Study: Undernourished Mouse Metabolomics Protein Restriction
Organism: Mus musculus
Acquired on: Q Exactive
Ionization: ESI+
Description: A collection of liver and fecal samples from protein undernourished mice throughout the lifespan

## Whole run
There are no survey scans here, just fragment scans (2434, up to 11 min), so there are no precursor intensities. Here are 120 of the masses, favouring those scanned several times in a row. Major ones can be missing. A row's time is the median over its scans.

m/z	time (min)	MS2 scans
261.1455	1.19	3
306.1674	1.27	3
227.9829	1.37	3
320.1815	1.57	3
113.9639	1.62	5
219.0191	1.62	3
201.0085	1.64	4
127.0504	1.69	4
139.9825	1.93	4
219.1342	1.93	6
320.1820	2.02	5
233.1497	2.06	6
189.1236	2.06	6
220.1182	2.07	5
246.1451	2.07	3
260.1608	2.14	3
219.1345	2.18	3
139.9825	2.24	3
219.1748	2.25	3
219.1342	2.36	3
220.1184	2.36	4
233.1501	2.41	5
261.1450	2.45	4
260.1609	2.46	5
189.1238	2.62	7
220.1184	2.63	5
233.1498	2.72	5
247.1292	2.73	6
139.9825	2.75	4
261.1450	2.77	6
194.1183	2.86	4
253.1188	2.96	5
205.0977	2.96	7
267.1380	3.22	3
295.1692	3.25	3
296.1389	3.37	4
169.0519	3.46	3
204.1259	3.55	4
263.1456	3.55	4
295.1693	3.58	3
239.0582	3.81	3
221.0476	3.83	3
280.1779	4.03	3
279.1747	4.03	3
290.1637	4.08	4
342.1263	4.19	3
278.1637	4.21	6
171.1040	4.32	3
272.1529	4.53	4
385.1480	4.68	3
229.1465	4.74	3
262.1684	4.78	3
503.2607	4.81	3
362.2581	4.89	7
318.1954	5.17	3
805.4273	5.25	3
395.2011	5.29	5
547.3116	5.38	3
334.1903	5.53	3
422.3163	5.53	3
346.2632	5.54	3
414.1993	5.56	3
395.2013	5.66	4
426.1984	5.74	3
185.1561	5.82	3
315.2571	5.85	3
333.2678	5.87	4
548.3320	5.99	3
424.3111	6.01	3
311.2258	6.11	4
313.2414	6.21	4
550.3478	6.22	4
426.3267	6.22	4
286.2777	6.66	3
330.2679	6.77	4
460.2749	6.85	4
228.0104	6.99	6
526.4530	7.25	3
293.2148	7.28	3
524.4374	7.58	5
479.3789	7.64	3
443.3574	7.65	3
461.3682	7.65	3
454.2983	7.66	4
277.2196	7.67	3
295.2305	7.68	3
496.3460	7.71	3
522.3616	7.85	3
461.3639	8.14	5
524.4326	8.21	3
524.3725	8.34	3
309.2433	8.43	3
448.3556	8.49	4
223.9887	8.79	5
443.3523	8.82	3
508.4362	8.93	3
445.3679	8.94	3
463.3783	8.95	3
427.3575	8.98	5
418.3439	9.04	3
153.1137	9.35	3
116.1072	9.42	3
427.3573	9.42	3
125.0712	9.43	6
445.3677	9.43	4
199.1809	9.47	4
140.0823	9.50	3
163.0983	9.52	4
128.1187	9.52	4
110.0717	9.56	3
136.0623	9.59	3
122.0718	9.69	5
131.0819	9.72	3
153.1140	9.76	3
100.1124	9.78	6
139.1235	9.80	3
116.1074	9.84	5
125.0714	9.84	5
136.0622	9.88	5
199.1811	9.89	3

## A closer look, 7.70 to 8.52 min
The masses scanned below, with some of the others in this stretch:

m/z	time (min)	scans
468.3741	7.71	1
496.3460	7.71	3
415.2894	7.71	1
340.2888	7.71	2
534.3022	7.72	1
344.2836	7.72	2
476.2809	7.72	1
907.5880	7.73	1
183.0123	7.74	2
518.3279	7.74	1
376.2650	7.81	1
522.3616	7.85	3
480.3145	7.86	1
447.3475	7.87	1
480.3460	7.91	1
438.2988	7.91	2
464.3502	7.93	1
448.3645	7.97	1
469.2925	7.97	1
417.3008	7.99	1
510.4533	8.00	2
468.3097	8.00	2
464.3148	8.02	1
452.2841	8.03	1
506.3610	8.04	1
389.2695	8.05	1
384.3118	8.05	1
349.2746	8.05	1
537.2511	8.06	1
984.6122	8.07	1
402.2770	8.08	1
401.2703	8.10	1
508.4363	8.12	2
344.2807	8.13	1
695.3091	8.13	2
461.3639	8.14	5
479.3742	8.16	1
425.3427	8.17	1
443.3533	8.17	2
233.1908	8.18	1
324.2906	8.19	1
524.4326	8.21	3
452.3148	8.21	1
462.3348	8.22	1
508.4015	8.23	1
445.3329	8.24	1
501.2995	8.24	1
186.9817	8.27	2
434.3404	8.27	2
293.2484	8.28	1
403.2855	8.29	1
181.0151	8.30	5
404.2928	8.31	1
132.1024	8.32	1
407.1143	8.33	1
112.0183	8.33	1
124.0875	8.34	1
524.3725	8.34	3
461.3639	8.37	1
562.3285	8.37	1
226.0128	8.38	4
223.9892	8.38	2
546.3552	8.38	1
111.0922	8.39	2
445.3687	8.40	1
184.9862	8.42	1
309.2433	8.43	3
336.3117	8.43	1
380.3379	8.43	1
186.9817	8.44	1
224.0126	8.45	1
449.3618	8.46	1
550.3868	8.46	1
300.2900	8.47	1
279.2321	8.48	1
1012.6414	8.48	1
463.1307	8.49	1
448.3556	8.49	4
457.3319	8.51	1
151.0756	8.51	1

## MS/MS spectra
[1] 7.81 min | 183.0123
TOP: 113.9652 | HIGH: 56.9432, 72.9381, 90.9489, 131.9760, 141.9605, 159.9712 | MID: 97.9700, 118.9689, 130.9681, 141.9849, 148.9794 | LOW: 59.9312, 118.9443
Reads as inorganic or metal-containing ion. (p = 0.80)

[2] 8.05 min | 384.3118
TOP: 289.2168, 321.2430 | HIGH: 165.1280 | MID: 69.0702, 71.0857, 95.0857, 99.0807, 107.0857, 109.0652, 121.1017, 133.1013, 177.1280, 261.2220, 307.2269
Likely formula C22H38O4 ([M+NH4]+, ion C22H42NO4+). (p = 0.94).
Peaks:
- 69.0702 C5H9+
- 71.0857 C5H11+
- 95.0857 C7H11+
- 99.0807 C6H11O+
- 107.0857 C8H11+
- 109.0652 C7H9O+
- 121.1017 C9H13+
- 133.1013 C10H13+
- 165.1280 C11H17O+
- 177.1280 C12H17O+
- 289.2168 C19H29O2+
- 307.2269 C19H31O3+
- 321.2430 C20H33O3+

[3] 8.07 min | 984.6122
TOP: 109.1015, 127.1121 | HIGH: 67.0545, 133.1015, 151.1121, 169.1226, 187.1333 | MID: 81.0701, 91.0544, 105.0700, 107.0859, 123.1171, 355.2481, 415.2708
Likely formula C48H86O19 ([M+NH4]+, ion C48H90NO19+). (p = 0.97). Class: Fatty Acyls.
Structure candidates for C48H86O19 [M+NH4]+, most likely first:
- Halymecin B, CCCCCC(O)CC(CC(=O)OC(CCCCC)CC(O)CC(=O)OC(CCCCC)CC(CC(=O)OC(CCCCC)CC(O)CC(=O)O)OC(C)=O)OC1OC(CO)C(O)C(O)C1O, p=0.17
- CCCCCC(CC(CC(=O)OC(CCCCC)CC(O)CC(=O)OC(CCCCC)CC(O)CC(=O)OC(CCCCC)CC(O)CC(=O)O)OC1OC(CO)C(O)C(O)C1O)OC(C)=O (in silico), p=0.05
- none of these, p=0.78
Peaks:
- 67.0545 C5H7+
- 81.0701 C6H9+
- 91.0544 C7H7+
- 105.0700 C8H9+
- 107.0859 C8H11+
- 109.1015 C8H13+
- 123.1171 C9H15+
- 127.1121 C8H15O+
- 133.1015 C10H13+
- 151.1121 C10H15O+
- 169.1226 C10H17O2+
- 187.1333 C10H19O3+
- 355.2481 C20H35O5+
- 415.2708 C22H39O7+

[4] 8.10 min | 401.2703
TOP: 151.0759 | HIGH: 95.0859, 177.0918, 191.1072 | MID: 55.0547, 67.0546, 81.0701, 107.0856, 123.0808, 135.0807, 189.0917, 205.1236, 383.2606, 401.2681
The ion is C25H37O4+. (p = 1.00). Class: Prenol lipids.
Peaks:
- 55.0547 C4H7+
- 67.0546 C5H7+
- 81.0701 C6H9+
- 95.0859 C7H11+
- 107.0856 C8H11+
- 123.0808 C8H11O+
- 135.0807 C9H11O+
- 151.0759 C9H11O2+
- 177.0918 C11H13O2+
- 189.0917 C12H13O2+
- 191.1072 C12H15O2+
- 205.1236 C13H17O2+ (C12H20O2 lost)
- 383.2606 C25H35O3+ (H2O lost)
- 401.2681 precursor

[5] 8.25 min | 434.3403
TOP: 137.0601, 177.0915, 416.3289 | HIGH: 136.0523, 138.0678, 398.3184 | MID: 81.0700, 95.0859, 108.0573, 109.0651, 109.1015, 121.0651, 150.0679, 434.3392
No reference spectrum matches. Formula candidates: C25H44N3O3+, score 0.75. If right, neutral C25H43N3O3, [M+H]+. Assuming C25H44N3O3+: fragments: 416.3289 C25H42N3O2+, 398.3184 C25H40N3O+, 177.0915 C11H13O2+, 137.0601 C8H9O2+, 121.0651 C8H9O+, 109.1015 C8H13+, 109.0651 C7H9O+, 95.0859 C7H11+, 81.0700 C6H9+. Losses from the precursor: H2O to 416.3289, 2 H2O to 398.3184.

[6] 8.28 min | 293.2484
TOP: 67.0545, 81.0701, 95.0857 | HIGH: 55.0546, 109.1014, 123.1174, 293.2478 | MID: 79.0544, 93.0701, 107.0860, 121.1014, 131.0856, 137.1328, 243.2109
Probably FA 18:3 methyl ester, C19H32O2, as [M+H]+. (p = 0.72).
Peaks:
- 55.0546 C4H7+
- 67.0545 C5H7+
- 79.0544 C6H7+
- 81.0701 C6H9+
- 93.0701 C7H9+
- 95.0857 C7H11+ (C12H22O2 lost)
- 107.0860 C8H11+ (C11H22O2 lost)
- 109.1014 C8H13+ (C11H20O2 lost)
- 121.1014 C9H13+ (C10H20O2 lost)
- 123.1174 C9H15+ (C10H18O2 lost)
- 131.0856 C10H11+
- 137.1328 C10H17+ (C9H16O2 lost)
- 243.2109 C18H27+
- 293.2478 precursor

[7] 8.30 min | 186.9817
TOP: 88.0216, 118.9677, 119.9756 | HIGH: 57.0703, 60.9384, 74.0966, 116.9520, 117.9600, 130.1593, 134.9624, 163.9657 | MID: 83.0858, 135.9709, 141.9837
Reads as inorganic or metal-containing ion. (p = 0.80)

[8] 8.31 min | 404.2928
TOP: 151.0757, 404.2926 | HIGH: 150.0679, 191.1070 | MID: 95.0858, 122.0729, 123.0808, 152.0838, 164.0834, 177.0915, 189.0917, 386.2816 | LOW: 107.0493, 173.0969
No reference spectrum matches. Formula candidates: C23H38N3O3+, score 0.85. If right, neutral C23H37N3O3, [M+H]+. Assuming C23H38N3O3+: fragments: 386.2816 C23H36N3O2+, 191.1070 C12H15O2+, 189.0917 C12H13O2+, 177.0915 C11H13O2+, 151.0757 C9H11O2+, 123.0808 C8H11O+, 95.0858 C7H11+. Losses from the precursor: H2O to 386.2816.

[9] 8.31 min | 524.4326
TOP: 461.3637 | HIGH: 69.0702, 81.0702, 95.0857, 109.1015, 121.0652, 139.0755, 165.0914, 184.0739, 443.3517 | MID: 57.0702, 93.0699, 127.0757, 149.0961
Likely formula C31H54O5 ([M+NH4]+, ion C31H58NO5+). (p = 0.81). Class: Prenol lipids. A better scan would help confirm this.
Peaks:
- 57.0702 C4H9+
- 69.0702 C5H9+
- 81.0702 C6H9+
- 93.0699 C7H9+
- 95.0857 C7H11+
- 109.1015 C8H13+
- 121.0652 C8H9O+
- 127.0757 C7H11O2+
- 139.0755 C8H11O2+
- 149.0961 C10H13O+
- 165.0914 C10H13O2+
- 443.3517 C29H47O3+
- 461.3637 C29H49O4+

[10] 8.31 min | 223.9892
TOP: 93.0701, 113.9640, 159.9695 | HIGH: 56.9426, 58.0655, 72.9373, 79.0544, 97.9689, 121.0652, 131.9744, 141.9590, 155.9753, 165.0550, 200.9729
Reads as inorganic or metal-containing ion. (p = 0.80)

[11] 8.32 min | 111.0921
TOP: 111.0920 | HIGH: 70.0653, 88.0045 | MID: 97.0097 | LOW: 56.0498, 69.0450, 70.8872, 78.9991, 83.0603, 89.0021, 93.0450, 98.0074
The ion is C6H11N2+.

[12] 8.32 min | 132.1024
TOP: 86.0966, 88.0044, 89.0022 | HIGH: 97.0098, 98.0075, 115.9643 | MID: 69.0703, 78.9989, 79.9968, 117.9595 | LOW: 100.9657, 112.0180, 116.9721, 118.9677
Tentatively Leucine, CC(C)CC(N)C(=O)O or a related isomer (C6H13NO2, [M+H]+). Some main peaks are unassigned, so the spectrum may be mixed.

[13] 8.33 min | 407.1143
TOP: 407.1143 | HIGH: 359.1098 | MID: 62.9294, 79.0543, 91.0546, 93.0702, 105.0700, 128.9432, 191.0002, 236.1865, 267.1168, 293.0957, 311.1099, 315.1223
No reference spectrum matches. No formula scored well. Losses from the precursor: CH4S to 359.1098. Small ions: 105.0700 C8H9+, 93.0702 C7H9+, 91.0546 C7H7+, 79.0543 C6H7+.

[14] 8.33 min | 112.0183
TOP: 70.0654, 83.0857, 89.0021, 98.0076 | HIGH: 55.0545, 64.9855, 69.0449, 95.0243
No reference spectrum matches. No formula scored well.

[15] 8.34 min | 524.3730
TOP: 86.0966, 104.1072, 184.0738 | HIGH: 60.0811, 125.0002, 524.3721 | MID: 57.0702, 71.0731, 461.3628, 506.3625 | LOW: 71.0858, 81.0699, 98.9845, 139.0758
LPC 18:0, C26H54NO7P, [M+H]+; lysophosphatidylcholine by its class-specific fragments. Branching and the place of the chain on the backbone are not determined.
Peaks:
- 57.0702 C4H9+
- 60.0811 C3H10N+
- 86.0966 C5H12N+
- 104.1072 C5H14NO+
- 125.0002 C2H6O4P+
- 184.0738 C5H15NO4P+
- 506.3625 C26H53NO6P+ (H2O lost)
- 524.3721 precursor

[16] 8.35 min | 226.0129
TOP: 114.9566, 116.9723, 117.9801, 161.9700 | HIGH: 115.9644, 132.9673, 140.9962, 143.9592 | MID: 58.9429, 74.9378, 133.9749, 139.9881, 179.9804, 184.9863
Reads as inorganic or metal-containing ion. (p = 0.80)

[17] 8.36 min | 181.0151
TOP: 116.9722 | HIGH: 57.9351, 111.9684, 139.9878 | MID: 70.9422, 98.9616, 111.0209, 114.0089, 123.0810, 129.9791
Reads as inorganic or metal-containing ion. (p = 0.80)

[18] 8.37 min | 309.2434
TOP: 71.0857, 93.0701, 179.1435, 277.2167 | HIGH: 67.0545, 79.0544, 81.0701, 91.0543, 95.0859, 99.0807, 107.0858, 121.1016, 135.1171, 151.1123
A weak lead: FA 18:3;O methyl ester, C19H32O3, [M+H]+. (p = 0.65).
Peaks:
- 67.0545 C5H7+
- 71.0857 C5H11+
- 79.0544 C6H7+
- 81.0701 C6H9+
- 91.0543 C7H7+
- 93.0701 C7H9+
- 95.0859 C7H11+
- 99.0807 C6H11O+
- 107.0858 C8H11+
- 121.1016 C9H13+ (C10H20O3 lost)
- 135.1171 C10H15+ (C9H18O3 lost)
- 151.1123 C10H15O+ (C9H18O2 lost)
- 179.1435 C12H19O+ (C7H14O2 lost)
- 277.2167 C18H29O2+ (CH4O lost)

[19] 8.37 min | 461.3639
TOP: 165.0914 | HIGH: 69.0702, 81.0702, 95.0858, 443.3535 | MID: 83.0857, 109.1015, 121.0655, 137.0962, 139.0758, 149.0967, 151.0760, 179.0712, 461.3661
Tentative composition C29H49O4+. A better scan would help confirm this. (p = 0.87).
Peaks:
- 69.0702 C5H9+
- 81.0702 C6H9+
- 83.0857 C6H11+
- 95.0858 C7H11+
- 109.1015 C8H13+
- 121.0655 C8H9O+
- 137.0962 C9H13O+
- 139.0758 C8H11O2+
- 149.0967 C10H13O+
- 151.0760 C9H11O2+
- 165.0914 C10H13O2+
- 179.0712 C10H11O3+
- 443.3535 C29H47O3+ (H2O lost)
- 461.3661 precursor

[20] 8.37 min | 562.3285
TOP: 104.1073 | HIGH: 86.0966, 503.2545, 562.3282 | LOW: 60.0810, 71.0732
Appears at about the same time as scan 15, and the two masses fit one molecule, C26H54NO7P, as [M+H]+ there and [M+K]+ here. A weak lead: LPC 18:0, C26H54NO7P, [M+K]+. (p = 0.56).
Peaks:
- 86.0966 C5H12N+
- 104.1073 C5H14NO+
- 503.2545 C23H45KO7P+ (C3H9N lost)
- 562.3282 precursor

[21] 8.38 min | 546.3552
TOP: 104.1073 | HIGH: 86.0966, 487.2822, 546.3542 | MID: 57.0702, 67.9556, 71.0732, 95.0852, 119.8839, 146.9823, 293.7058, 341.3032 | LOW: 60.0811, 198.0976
Elutes with scan 15, and together they fit one molecule, C26H54NO7P, as [M+H]+ there and [M+Na]+ here. So this ion is probably C26H54NNaO7P+.
Peaks:
- 57.0702 C4H9+
- 86.0966 C5H12N+
- 95.0852 C7H11+
- 104.1073 C5H14NO+
- 146.9823 C2H5NaO4P+
- 487.2822 C23H45NaO7P+ (C3H9N lost)
- 546.3542 precursor

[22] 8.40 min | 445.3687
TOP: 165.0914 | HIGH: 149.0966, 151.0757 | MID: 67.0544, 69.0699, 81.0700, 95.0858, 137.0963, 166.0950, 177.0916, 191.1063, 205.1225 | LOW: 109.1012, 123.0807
Likely formula C29H48O3 ([M+H]+, ion C29H49O3+). (p = 0.78). Class: Prenol lipids.
Structure candidates for C29H48O3 [M+H]+, most likely first:
- Cc1c(C)c2c(c(C)c1O)CC(=O)C(C)(CCCC(C)CCCC(C)CCCC(C)C)O2, p=0.06
- Cc1c(C)c2c(c(C)c1O)CCC(C)(CCCC(C)CCCC(C)CCCC(C)C=O)O2 (in silico), p=0.03
- Cc1c(C)c2c(c(C)c1O)CCC(C)(C(=O)CCC(C)CCCC(C)CCCC(C)C)O2 (in silico), p=0.03
- none of these, p=0.88
Peaks:
- 67.0544 C5H7+
- 69.0699 C5H9+
- 81.0700 C6H9+
- 95.0858 C7H11+
- 137.0963 C9H13O+
- 149.0966 C10H13O+
- 151.0757 C9H11O2+
- 165.0914 C10H13O2+
- 177.0916 C11H13O2+
- 191.1063 C12H15O2+
- 205.1225 C13H17O2+

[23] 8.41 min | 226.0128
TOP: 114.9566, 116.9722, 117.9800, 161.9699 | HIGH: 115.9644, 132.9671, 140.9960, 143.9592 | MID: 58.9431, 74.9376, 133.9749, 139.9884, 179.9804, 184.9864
Reads as inorganic or metal-containing ion. (p = 0.80)

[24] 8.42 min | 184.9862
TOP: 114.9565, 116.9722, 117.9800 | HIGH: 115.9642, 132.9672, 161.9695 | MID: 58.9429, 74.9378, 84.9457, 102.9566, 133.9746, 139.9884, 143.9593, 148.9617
Reads as inorganic or metal-containing ion. (p = 0.80)

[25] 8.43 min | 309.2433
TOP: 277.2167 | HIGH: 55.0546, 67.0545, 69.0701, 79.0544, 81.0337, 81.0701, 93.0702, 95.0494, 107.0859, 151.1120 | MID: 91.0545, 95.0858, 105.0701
Probably FA 18:3;O methyl ester, C19H32O3, as [M+H]+. (p = 0.74).
Peaks:
- 55.0546 C4H7+
- 67.0545 C5H7+
- 69.0701 C5H9+
- 79.0544 C6H7+
- 81.0337 C5H5O+
- 81.0701 C6H9+
- 91.0545 C7H7+
- 93.0702 C7H9+
- 95.0494 C6H7O+
- 95.0858 C7H11+
- 105.0701 C8H9+
- 107.0859 C8H11+
- 151.1120 C10H15O+ (C9H18O2 lost)
- 277.2167 C18H29O2+ (CH4O lost)

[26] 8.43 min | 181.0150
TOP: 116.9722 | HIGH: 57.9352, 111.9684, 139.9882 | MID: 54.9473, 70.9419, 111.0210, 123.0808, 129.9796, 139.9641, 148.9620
Reads as inorganic or metal-containing ion. (p = 0.80)

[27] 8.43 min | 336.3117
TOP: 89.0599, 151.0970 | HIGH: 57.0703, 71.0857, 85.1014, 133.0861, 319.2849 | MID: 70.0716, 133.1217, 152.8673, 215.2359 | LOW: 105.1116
[M+NH4]+ of C18H38O4; probably Triethylene Glycol Monododecyl Ether, CCCCCCCCCCCCOCCOCCOCCO or a near isomer. (p = 0.78). Class: Organooxygen compounds.
Peaks:
- 57.0703 C4H9+
- 71.0857 C5H11+
- 85.1014 C6H13+
- 133.1217 C7H17O2+
- 151.0970 C6H15O4+ (C12H27N lost)
- 215.2359 C14H31O+ (C4H11NO3 lost)
- 319.2849 C18H39O4+ (NH3 lost)

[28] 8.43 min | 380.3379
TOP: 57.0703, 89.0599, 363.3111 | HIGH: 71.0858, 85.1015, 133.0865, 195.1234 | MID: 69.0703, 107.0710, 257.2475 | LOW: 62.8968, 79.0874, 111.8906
[M+NH4]+ of C20H42O5; probably 3,6,9,12-Tetraoxatetracosan-1-ol, CCCCCCCCCCCCOCCOCCOCCOCCO or a near isomer. (p = 0.77). Class: Organooxygen compounds.
Peaks:
- 57.0703 C4H9+
- 69.0703 C5H9+
- 71.0858 C5H11+
- 85.1015 C6H13+
- 107.0710 C4H11O3+
- 195.1234 C8H19O5+ (C12H27N lost)
- 363.3111 C20H43O5+ (NH3 lost)

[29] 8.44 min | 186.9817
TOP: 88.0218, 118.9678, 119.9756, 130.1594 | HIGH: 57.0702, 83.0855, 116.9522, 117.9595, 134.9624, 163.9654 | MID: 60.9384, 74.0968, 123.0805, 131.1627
Reads as inorganic or metal-containing ion. (p = 0.80)

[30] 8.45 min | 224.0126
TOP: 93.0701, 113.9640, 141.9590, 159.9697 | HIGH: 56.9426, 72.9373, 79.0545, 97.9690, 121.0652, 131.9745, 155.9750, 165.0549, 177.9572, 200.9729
Reads as inorganic or metal-containing ion. (p = 0.80)

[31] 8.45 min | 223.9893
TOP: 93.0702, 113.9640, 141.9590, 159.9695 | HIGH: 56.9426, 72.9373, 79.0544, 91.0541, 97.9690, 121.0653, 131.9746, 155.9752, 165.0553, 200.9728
Reads as inorganic or metal-containing ion. (p = 0.80)

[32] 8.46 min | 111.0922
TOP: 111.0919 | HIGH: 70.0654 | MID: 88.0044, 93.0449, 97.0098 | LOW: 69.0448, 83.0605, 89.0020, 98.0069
The ion is C6H11N2+.

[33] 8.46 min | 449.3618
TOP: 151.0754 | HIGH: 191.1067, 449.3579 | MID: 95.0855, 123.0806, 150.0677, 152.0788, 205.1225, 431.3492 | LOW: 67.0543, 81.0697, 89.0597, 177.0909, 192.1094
Tentative composition C28H49O4+. A better scan would help confirm this. (p = 0.54).
Peaks:
- 95.0855 C7H11+
- 123.0806 C8H11O+
- 151.0754 C9H11O2+
- 191.1067 C12H15O2+
- 205.1225 C13H17O2+

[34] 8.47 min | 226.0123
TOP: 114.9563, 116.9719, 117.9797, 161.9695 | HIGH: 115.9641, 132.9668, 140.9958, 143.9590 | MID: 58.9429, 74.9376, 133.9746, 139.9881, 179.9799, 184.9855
Reads as inorganic or metal-containing ion. (p = 0.80)

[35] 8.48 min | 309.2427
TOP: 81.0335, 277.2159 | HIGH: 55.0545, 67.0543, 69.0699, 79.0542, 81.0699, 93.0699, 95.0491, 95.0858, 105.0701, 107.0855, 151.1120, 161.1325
Probably FA 18:3;O methyl ester, C19H32O3, as [M+H]+. (p = 0.74).
Peaks:
- 55.0545 C4H7+
- 67.0543 C5H7+
- 69.0699 C5H9+
- 79.0542 C6H7+
- 81.0335 C5H5O+
- 81.0699 C6H9+
- 93.0699 C7H9+
- 95.0491 C6H7O+
- 95.0858 C7H11+
- 105.0701 C8H9+
- 107.0855 C8H11+
- 151.1120 C10H15O+ (C9H18O2 lost)
- 161.1325 C12H17+ (C7H16O3 lost)
- 277.2159 C18H29O2+ (CH4O lost)

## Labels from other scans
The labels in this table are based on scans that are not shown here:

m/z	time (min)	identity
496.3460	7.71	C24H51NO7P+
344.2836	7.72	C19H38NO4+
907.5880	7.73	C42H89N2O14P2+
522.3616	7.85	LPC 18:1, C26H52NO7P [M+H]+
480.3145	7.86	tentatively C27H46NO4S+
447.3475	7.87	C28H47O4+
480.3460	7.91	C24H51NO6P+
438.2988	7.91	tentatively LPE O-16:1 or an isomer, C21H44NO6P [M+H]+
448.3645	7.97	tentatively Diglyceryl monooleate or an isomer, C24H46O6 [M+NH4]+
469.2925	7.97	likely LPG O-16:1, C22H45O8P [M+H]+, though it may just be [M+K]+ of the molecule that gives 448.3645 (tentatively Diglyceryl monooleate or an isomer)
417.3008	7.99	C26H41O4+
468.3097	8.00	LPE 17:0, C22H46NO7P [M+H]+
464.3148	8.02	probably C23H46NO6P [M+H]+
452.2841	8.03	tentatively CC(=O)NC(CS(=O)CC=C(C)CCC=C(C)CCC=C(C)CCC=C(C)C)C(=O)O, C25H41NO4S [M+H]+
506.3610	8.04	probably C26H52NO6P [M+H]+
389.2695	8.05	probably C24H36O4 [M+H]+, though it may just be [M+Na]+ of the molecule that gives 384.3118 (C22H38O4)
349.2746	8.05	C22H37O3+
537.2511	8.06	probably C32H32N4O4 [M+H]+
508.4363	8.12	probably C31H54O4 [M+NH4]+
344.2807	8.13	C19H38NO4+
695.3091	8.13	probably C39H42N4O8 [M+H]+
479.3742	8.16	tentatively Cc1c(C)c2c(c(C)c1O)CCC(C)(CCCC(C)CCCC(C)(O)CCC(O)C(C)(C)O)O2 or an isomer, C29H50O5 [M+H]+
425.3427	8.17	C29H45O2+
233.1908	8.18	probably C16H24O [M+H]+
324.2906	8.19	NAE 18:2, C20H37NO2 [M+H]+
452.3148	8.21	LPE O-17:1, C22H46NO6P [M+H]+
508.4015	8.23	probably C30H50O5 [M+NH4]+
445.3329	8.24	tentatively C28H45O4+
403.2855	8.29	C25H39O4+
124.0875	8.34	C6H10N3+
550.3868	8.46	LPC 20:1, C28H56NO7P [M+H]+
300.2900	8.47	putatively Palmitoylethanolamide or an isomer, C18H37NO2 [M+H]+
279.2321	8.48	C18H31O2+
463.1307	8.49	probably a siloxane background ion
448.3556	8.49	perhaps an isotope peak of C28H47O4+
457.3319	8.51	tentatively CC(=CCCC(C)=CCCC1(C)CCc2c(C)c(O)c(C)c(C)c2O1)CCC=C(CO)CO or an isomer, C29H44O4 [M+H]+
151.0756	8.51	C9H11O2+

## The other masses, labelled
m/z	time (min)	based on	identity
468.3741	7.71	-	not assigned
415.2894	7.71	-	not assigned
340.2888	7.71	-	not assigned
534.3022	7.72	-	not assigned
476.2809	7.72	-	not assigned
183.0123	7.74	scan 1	probably an inorganic or metal-containing ion
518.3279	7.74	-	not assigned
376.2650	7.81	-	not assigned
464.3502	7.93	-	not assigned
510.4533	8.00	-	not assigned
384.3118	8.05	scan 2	probably C22H38O4 [M+NH4]+
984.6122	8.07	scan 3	probably C48H86O19 [M+NH4]+
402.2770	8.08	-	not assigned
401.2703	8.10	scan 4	C25H37O4+
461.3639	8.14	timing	probably [M+H-H2O]+ of the molecule that gives 479.3742 (C29H50O5)
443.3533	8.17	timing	probably [M+H-2H2O]+ of the molecule that gives 479.3742 (C29H50O5)
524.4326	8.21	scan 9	probably C31H54O5 [M+NH4]+
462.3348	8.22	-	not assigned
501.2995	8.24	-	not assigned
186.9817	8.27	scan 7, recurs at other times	probably an inorganic or metal-containing ion (perhaps background, or a peak's tail)
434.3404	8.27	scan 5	not assigned
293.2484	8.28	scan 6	likely FA 18:3 methyl ester, C19H32O2 [M+H]+
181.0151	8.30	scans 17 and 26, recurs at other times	probably an inorganic or metal-containing ion (perhaps background, or a peak's tail)
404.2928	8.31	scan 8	not assigned
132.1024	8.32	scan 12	tentatively Leucine or an isomer, C6H13NO2 [M+H]+ (the spectrum may be mixed)
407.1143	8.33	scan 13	not assigned
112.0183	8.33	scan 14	not assigned
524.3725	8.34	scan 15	LPC 18:0, C26H54NO7P [M+H]+
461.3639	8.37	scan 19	tentatively C29H49O4+
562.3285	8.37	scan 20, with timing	probably [M+K]+ of the molecule that gives 524.3725 (LPC 18:0)
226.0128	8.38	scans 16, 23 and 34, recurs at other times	probably an inorganic or metal-containing ion (perhaps background, or a peak's tail)
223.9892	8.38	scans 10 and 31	probably an inorganic or metal-containing ion
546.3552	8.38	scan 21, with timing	probably [M+Na]+ of the molecule that gives 524.3725 (LPC 18:0)
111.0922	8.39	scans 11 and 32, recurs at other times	probably C6H11N2+ (perhaps background, or a peak's tail)
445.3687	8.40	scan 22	probably C29H48O3 [M+H]+
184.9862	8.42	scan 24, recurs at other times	probably an inorganic or metal-containing ion (perhaps background, or a peak's tail)
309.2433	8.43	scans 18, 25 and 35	likely FA 18:3;O methyl ester, C19H32O3 [M+H]+
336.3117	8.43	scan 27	likely Triethylene Glycol Monododecyl Ether or an isomer, C18H38O4 [M+NH4]+, usually a lab contaminant
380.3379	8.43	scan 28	likely 3,6,9,12-Tetraoxatetracosan-1-ol or an isomer, C20H42O5 [M+NH4]+, usually a lab contaminant
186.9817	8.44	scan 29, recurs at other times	probably an inorganic or metal-containing ion (perhaps background, or a peak's tail)
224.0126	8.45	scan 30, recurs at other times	probably an inorganic or metal-containing ion (perhaps background, or a peak's tail)
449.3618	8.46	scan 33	tentatively C28H49O4+
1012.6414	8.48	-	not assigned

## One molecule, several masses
- At 8.16 min, 3 masses probably come from one molecule, tentatively Cc1c(C)c2c(c(C)c1O)CCC(C)(CCCC(C)CCCC(C)(O)CCC(O)C(C)(C)O)O2 or an isomer (C29H50O5): 479.3742 [M+H]+, 461.3639 [M+H-H2O]+ and 443.3533 [M+H-2H2O]+.
- At 8.34 min, 3 masses probably come from one molecule, LPC 18:0 (C26H54NO7P): 524.3725 [M+H]+, 546.3552 [M+Na]+ and 562.3285 [M+K]+.